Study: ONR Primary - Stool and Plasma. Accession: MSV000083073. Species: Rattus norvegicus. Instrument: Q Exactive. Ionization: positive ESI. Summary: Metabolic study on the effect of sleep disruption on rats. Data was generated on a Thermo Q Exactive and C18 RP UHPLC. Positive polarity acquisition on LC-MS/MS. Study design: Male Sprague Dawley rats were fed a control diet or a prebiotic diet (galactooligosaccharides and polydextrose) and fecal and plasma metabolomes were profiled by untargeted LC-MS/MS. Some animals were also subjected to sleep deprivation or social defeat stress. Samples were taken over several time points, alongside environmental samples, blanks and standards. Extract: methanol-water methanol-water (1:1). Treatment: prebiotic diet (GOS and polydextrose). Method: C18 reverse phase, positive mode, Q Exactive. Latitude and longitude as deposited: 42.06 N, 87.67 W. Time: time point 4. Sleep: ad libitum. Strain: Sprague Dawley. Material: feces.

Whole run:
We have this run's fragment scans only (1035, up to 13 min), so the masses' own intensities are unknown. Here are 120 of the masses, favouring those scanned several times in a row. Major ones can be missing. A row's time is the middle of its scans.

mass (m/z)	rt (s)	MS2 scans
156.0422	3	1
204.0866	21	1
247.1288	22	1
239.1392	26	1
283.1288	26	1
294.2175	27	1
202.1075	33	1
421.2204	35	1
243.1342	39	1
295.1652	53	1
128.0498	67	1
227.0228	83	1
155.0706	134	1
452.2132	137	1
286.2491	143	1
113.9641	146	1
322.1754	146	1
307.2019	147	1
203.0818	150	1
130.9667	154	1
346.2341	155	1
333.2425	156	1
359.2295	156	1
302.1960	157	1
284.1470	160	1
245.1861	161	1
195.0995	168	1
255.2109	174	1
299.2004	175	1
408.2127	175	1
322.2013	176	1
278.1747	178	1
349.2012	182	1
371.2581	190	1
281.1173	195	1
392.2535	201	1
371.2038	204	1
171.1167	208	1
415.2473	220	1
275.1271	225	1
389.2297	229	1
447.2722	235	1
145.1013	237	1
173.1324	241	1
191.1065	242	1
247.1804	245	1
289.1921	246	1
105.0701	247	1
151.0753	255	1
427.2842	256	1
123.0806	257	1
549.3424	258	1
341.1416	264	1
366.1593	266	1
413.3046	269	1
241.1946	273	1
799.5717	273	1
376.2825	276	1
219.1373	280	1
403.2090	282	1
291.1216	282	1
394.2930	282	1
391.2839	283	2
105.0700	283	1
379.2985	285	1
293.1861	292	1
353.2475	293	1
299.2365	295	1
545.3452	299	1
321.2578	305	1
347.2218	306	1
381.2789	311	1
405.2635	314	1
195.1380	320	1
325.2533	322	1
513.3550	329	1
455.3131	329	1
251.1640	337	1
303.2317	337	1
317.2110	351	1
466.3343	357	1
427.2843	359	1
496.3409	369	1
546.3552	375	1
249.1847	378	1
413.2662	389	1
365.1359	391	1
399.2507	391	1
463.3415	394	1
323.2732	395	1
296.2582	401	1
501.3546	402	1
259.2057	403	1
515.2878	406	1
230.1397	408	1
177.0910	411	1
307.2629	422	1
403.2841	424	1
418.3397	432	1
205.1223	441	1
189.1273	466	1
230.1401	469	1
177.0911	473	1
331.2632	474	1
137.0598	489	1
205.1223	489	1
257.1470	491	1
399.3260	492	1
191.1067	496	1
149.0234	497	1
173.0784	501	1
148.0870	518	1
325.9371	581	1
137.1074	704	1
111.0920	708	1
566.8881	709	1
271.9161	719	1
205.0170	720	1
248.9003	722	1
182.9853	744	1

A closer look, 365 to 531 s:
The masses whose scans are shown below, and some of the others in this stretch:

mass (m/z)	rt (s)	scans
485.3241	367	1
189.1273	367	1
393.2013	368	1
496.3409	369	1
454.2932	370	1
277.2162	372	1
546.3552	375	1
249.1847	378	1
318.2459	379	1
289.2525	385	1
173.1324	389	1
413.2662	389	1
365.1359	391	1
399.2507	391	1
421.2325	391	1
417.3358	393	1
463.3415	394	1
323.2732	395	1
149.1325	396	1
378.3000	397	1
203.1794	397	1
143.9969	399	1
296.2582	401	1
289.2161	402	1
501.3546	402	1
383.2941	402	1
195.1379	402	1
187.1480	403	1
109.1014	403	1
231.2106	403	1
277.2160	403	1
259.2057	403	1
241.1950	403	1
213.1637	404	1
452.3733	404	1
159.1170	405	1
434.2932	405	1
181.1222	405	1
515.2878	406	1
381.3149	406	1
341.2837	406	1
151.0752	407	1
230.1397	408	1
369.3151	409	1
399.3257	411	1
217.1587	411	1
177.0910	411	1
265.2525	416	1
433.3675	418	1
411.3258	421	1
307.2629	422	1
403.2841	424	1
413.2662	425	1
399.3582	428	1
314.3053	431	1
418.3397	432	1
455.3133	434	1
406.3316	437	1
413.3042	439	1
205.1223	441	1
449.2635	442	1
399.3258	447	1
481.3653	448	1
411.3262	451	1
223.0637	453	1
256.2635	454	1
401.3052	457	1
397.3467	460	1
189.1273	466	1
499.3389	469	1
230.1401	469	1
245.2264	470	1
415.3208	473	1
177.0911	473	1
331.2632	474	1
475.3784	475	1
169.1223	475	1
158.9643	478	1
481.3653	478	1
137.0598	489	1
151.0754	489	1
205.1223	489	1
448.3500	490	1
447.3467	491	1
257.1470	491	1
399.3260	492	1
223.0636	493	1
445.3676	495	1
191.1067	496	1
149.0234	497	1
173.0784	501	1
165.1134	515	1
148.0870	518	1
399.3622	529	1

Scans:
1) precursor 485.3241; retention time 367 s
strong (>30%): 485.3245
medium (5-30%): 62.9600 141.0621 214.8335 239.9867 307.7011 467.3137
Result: Mass differences fit H2O to 467.3137. Ion formula probably C28H46NaO5+. This ion alone may not settle the call.

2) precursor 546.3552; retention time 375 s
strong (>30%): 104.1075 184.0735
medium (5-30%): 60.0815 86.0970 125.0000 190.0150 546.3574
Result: Lipid: LPC 20:3 (C28H52NO7P, [M+H]+).

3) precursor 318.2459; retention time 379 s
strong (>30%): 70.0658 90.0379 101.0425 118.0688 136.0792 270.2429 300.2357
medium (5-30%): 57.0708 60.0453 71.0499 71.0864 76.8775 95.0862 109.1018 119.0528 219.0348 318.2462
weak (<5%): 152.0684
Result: Fragments: 300.2357 C17H34NOS+, 270.2429 C16H32NO2+, 136.0792 C5H14NOS+, 118.0688 C5H12NS+, 101.0425 C5H9S+, 70.0658 C4H8N+. C17H36NO2S+; most likely C17H35NO2S as [M+H]+. No structure assigned. Confidence 1.00.
Chance of each structure for C17H35NO2S [M+H]+:
- 0.23 N-(1-hydroxy-4-methylsulfanylbutan-2-yl)dodecanamide, CCCCCCCCCCCC(=O)NC(CO)CCSC
- 0.77 none of these

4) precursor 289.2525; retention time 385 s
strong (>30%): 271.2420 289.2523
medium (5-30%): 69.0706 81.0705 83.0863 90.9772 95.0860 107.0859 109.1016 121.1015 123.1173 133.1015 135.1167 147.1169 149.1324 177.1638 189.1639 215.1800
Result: Fragments: 271.2420 C20H31+, 149.1324 C11H17+, 121.1015 C9H13+, 109.1016 C8H13+, 107.0859 C8H11+, 95.0860 C7H11+. Composition C20H33O+; not identified further. Confidence 1.00.

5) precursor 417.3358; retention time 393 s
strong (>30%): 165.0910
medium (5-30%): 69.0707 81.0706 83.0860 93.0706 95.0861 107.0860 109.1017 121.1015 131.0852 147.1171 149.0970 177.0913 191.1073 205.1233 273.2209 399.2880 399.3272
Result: Composition C27H45O3+; not identified further. Confidence 0.99.

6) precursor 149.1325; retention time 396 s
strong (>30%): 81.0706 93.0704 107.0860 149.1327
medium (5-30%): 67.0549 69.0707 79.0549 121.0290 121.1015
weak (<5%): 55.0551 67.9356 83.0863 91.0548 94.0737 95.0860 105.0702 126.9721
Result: Peaks explained: 121.1015 C9H13+, 107.0860 C8H11+, 93.0704 C7H9+, 81.0706 C6H9+. Composition C11H17+; not identified further. Confidence 1.00.

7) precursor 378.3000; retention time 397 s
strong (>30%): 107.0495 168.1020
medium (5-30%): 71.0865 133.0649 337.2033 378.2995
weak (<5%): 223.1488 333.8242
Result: Composition C23H40NO3+; not identified further. Confidence 1.00.

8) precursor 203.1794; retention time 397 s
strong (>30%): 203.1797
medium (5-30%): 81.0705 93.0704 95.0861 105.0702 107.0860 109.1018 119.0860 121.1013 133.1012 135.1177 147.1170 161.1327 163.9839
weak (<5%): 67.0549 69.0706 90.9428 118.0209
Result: Composition C15H23+; not identified further. Confidence 1.00.

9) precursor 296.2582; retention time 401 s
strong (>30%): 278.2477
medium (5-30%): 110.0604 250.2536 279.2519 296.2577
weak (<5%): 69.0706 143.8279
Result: Assigned product ions: 278.2477 C18H32NO+, 250.2536 C17H32N+, 110.0604 C6H8NO+, 69.0706 C5H9+. C18H34NO2+; most likely C18H33NO2 as [M+H]+. No structure assigned. Confidence 0.83.

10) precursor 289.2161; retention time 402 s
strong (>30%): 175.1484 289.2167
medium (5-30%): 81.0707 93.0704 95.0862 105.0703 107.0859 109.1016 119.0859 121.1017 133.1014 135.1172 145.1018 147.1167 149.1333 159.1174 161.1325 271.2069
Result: Composition C19H29O2+; not identified further. Confidence 1.00.

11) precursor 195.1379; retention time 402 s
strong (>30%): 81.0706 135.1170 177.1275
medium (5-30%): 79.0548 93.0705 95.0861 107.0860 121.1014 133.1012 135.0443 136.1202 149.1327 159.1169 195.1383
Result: Composition C12H19O2+; not identified further. Confidence 1.00.

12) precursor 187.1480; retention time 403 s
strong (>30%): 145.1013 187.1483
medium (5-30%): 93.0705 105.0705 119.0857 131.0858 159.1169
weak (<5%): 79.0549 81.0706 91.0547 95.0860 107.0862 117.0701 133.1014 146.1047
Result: Peaks explained: 159.1169 C12H15+, 145.1013 C11H13+, 131.0858 C10H11+. Composition C14H19+; not identified further. Confidence 1.00.

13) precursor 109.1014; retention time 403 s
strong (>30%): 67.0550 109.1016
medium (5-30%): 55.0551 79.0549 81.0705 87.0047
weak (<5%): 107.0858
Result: Composition C8H13+; not identified further. Possibly formed in the source. Confidence 1.00.

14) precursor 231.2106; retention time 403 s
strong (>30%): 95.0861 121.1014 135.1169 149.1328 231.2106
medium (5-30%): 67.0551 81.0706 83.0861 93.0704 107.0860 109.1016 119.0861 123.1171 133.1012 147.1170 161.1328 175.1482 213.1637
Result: Fragment formulas: 135.1169 C10H15+, 121.1014 C9H13+, 95.0861 C7H11+. Composition C17H27+; not identified further. Confidence 1.00.

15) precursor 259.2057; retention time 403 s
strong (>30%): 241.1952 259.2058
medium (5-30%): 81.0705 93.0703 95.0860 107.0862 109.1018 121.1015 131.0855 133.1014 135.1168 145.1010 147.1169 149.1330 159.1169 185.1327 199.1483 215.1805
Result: Composition C18H27O+; not identified further. Confidence 1.00.

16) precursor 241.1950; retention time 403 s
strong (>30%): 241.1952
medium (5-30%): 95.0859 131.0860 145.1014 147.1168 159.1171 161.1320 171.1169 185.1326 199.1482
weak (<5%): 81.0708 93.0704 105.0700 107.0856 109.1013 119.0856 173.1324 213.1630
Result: Assigned product ions: 199.1482 C15H19+, 185.1326 C14H17+, 145.1014 C11H13+. Composition C18H25+; not identified further. Confidence 1.00.
Chance of each structure:
- 0.10 CC12CCCC1C1CCC3=CC(O)CCC3=C1CC2 as [M+H-H2O]+
- 0.10 19 norandrosterone, CC12CCC3C4CCC(O)CC4CCC3C1CCC2=O as [M+H-2H2O]+
- 0.08 CC1=CCC2C(C)(CCC3C(C)=CCCC32C)C1=O as [M+H-H2O]+
- 0.04 CC12CCC3C4=C(CCCC4)CCC3C1CCC2=O as [M+H-H2O]+
- 0.68 none of these

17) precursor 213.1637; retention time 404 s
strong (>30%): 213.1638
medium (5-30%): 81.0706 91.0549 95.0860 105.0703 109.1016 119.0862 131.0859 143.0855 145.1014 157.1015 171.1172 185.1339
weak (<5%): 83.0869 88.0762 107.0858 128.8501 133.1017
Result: Composition C16H21+; not identified further. Confidence 1.00.

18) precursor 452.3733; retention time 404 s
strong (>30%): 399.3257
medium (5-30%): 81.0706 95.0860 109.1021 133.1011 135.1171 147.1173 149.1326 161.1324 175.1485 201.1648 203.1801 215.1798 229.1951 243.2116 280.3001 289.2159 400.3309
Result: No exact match. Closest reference: ChenoDeoxyCholic acid, CC(CCC(=O)O)C1CCC2C3C(O)CC4CC(O)CCC4(C)C3CCC12C ([M+NH4]+ 410.3265), shifted by +42.0470 (+C3H6). Formula C27H46O4, [M+NH4]+. Treat the relationship as a lead only.

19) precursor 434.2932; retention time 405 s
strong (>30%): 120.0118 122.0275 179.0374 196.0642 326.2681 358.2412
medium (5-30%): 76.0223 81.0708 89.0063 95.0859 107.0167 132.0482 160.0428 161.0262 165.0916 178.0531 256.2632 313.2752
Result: C22H44NO5S+; most likely C22H43NO5S as [M+H]+. No structure assigned. Confidence 0.98. Likely class: Carboxylic acids and derivatives.
Chance of each structure for C22H43NO5S [M+H]+:
- 0.50 CCCCCCCCCCCCCCCC(=O)NC(CSCC(O)CO)C(=O)O
- 0.09 CCCCCCCCCCCCCCCC(=O)NC(CSC(CO)CO)C(=O)O
- 0.41 none of these

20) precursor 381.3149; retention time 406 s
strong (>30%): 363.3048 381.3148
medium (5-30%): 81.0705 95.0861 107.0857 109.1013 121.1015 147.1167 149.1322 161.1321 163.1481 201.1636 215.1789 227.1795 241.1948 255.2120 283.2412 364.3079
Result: Fragment formulas: 363.3048 C27H39+, 241.1948 C18H25+, 95.0861 C7H11+. Composition C27H41O+; not identified further. Possibly formed in the source. Confidence 0.99.

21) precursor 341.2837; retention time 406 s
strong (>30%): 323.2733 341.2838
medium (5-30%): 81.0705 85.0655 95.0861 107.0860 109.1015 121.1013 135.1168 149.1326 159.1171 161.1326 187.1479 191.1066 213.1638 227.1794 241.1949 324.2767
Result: Assigned ions: 323.2733 C24H35+, 213.1638 C16H21+, 95.0861 C7H11+, 81.0705 C6H9+. Composition C24H37O+; not identified further. Confidence 1.00. Likely class: Steroids and steroid derivatives.

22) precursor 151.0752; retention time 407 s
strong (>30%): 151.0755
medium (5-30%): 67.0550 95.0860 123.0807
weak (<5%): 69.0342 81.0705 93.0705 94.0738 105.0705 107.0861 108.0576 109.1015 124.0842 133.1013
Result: Assigned ions: 123.0807 C8H11O+, 105.0705 C8H9+, 95.0860 C7H11+, 93.0705 C7H9+, 81.0705 C6H9+, 67.0550 C5H7+. C9H11O2+; most likely C9H10O2 as [M+H]+. No structure assigned. Confidence 0.71.
Chance of each structure for C9H10O2 [M+H]+:
- 0.12 2-Ethyl-4-(2-furanyl)-2-propenal, CCC(C=O)=Cc1ccco1
- 0.06 2-methyl-3-(3-methylfuran-2-yl)prop-2-enal, CC(C=O)=Cc1occc1C
- 0.82 none of these

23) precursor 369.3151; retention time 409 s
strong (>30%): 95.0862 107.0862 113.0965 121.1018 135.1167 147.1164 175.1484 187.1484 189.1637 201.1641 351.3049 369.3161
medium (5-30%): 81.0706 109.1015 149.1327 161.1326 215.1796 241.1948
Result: Assigned ions: 351.3049 C26H39+, 187.1484 C14H19+, 113.0965 C7H13O+. Composition C26H41O+; not identified further. Confidence 1.00. Likely class: Steroids and steroid derivatives.
Chance of each structure:
- 0.13 CCC(=O)CCC(C)C1CCC2C3CC=C4CC(O)CCC4(C)C3CCC12C as [M+H-H2O]+
- 0.04 CCC(=O)CCC(C)C1CCC2C3CC(O)C4CC(O)CCC4(C)C3CCC12C as [M+H-2H2O]+ (in silico)
- 0.03 CCC(=O)CCC(C)C1CCC2C3C(O)CC4CC(O)CCC4(C)C3CCC12C as [M+H-2H2O]+ (in silico)
- 0.80 none of these

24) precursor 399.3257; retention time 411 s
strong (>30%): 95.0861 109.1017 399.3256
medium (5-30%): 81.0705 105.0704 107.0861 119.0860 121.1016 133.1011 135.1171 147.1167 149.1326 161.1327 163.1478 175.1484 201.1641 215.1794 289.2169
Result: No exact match. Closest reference: ChenoDeoxyCholic acid, CC(CCC(=O)O)C1CCC2C3C(O)CC4CC(O)CCC4(C)C3CCC12C ([M+H-2H2O]+ 357.2788), shifted by +42.0470 (+C3H6). Ion formula C27H43O2+.

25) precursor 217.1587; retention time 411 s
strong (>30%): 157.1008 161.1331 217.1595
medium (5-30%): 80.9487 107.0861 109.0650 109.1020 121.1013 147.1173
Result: Assigned product ions: 161.1331 C12H17+, 157.1008 C12H13+, 121.1013 C9H13+, 107.0861 C8H11+. Composition C15H21O+; not identified further. Confidence 1.00. Likely class: Prenol lipids.

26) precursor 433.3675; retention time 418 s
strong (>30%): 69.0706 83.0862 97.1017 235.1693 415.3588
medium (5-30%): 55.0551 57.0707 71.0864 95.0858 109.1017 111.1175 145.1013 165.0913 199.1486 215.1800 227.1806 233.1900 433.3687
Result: Ion formula probably C28H49O3+. Confidence 0.74.

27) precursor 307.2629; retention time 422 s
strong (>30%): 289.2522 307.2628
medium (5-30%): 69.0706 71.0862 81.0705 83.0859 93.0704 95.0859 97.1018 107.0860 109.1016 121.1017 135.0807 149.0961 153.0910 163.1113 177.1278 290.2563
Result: C20H35O2+; most likely C20H34O2 as [M+H]+. No structure assigned. Confidence 0.84.

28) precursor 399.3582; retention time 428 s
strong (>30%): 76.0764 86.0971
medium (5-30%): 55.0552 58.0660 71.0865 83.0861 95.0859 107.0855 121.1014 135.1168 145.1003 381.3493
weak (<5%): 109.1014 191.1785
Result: C23H47N2O3+; most likely C23H46N2O3 as [M+H]+. No structure assigned. Confidence 0.91. Likely class: Carboxylic acids and derivatives.

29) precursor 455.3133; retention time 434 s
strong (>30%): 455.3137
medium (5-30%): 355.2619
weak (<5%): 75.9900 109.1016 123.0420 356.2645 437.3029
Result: C27H44NaO4+; most likely C27H44O4 as [M+Na]+. No structure assigned. Confidence 0.92.

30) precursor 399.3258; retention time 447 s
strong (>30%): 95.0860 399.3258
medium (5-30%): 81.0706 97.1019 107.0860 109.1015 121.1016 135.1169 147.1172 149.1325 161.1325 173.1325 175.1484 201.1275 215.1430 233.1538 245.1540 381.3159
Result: Level 3: related to the [M+H-H2O]+ ion of 24(S)-hydroxycholesterol, CC(C)C(O)CCC(C)C1CCC2C3CC=C4CC(O)CCC4(C)C3CCC12C, with +O -H2 (+13.9793 Da). That gives C27H43O2+. Probably CH2 oxidized to a carbonyl; the site is not known. The scaffold is a hypothesis.

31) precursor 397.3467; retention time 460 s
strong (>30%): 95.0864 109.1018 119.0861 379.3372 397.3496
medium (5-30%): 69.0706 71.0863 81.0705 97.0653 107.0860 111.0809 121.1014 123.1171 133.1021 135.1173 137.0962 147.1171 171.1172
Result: Composition C28H45O+; not identified further. Confidence 1.00.

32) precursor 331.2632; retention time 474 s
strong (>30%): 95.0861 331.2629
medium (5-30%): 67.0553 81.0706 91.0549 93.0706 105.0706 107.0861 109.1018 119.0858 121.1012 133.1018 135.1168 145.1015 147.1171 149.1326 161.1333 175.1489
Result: Composition C22H35O2+; not identified further. Confidence 1.00. Likely class: Fatty Acyls.

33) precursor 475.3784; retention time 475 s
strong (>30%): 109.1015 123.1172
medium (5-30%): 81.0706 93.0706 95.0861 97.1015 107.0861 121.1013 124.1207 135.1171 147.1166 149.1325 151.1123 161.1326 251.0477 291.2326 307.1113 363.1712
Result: Composition C30H51O4+; not identified further. Confidence 0.98.

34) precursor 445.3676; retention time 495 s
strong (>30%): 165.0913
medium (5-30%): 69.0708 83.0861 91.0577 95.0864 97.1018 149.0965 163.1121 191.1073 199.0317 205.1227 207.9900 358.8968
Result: Composition C29H49O3+; not identified further. Confidence 1.00. Likely class: Prenol lipids.

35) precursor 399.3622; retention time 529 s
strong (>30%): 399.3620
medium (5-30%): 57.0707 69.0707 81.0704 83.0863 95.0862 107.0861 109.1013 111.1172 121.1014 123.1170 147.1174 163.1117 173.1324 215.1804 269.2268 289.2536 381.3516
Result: Composition C28H47O+; not identified further. Confidence 1.00.

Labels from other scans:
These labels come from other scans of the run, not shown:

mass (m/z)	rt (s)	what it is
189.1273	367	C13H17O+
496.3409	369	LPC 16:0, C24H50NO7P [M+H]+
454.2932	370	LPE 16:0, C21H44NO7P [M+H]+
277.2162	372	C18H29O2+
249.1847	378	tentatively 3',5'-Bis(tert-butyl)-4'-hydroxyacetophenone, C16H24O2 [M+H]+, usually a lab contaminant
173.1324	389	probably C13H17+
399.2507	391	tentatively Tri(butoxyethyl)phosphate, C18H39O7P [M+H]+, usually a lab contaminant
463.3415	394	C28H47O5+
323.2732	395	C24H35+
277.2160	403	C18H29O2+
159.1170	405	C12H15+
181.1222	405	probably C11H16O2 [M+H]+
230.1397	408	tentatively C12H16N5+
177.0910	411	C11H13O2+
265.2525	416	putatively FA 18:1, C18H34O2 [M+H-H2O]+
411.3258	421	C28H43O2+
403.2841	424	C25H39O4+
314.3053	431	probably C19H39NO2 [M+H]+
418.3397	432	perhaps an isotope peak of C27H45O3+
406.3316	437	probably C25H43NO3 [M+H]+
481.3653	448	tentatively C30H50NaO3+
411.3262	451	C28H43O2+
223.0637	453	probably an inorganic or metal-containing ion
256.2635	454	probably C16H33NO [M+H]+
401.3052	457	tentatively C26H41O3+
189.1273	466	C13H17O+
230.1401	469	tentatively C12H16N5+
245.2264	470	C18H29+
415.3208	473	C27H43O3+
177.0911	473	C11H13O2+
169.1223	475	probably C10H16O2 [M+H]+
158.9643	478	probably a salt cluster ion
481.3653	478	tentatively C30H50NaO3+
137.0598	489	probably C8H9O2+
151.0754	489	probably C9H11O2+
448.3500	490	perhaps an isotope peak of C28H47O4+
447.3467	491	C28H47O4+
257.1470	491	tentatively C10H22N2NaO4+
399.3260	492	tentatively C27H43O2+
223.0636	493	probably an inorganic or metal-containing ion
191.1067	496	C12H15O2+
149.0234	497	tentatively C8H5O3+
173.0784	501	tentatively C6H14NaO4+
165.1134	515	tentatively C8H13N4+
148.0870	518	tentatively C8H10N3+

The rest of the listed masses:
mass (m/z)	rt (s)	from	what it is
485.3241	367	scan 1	tentatively C28H46NaO5+
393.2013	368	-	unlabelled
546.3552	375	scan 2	LPC 20:3, C28H52NO7P [M+H]+
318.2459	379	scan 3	probably C17H35NO2S [M+H]+
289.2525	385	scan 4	C20H33O+
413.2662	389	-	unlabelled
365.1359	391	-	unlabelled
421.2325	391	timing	probably [M+Na]+ of the molecule that gives 399.2507 (tentatively Tri(butoxyethyl)phosphate), usually a lab contaminant
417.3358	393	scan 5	C27H45O3+
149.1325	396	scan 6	C11H17+
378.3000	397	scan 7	C23H40NO3+
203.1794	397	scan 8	C15H23+
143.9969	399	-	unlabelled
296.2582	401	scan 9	probably C18H33NO2 [M+H]+
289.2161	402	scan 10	C19H29O2+
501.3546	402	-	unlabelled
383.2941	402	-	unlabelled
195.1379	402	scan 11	C12H19O2+
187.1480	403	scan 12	C14H19+
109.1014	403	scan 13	C8H13+
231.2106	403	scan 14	C17H27+
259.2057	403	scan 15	C18H27O+
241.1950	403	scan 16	C18H25+
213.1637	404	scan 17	C16H21+
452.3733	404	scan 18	probably C27H46O4 [M+NH4]+
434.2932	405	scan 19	probably C22H43NO5S [M+H]+
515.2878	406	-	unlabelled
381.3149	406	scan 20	C27H41O+
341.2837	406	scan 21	C24H37O+
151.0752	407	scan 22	probably C9H10O2 [M+H]+
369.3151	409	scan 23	C26H41O+
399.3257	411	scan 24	C27H43O2+
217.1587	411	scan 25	C15H21O+
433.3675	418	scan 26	tentatively C28H49O3+
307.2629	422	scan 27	probably C20H34O2 [M+H]+
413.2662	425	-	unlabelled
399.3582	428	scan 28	probably C23H46N2O3 [M+H]+
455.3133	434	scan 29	probably C27H44O4 [M+Na]+
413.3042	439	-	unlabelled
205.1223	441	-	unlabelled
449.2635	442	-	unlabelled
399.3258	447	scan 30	C27H43O2+
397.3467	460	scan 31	C28H45O+
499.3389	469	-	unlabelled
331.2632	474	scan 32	C22H35O2+
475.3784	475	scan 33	C30H51O4+
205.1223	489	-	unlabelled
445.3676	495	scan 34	C29H49O3+
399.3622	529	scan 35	C28H47O+

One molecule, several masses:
- At 391 s, 2 masses probably come from one molecule, tentatively Tri(butoxyethyl)phosphate (C18H39O7P), usually a lab contaminant: 399.2507 [M+H]+ and 421.2325 [M+Na]+.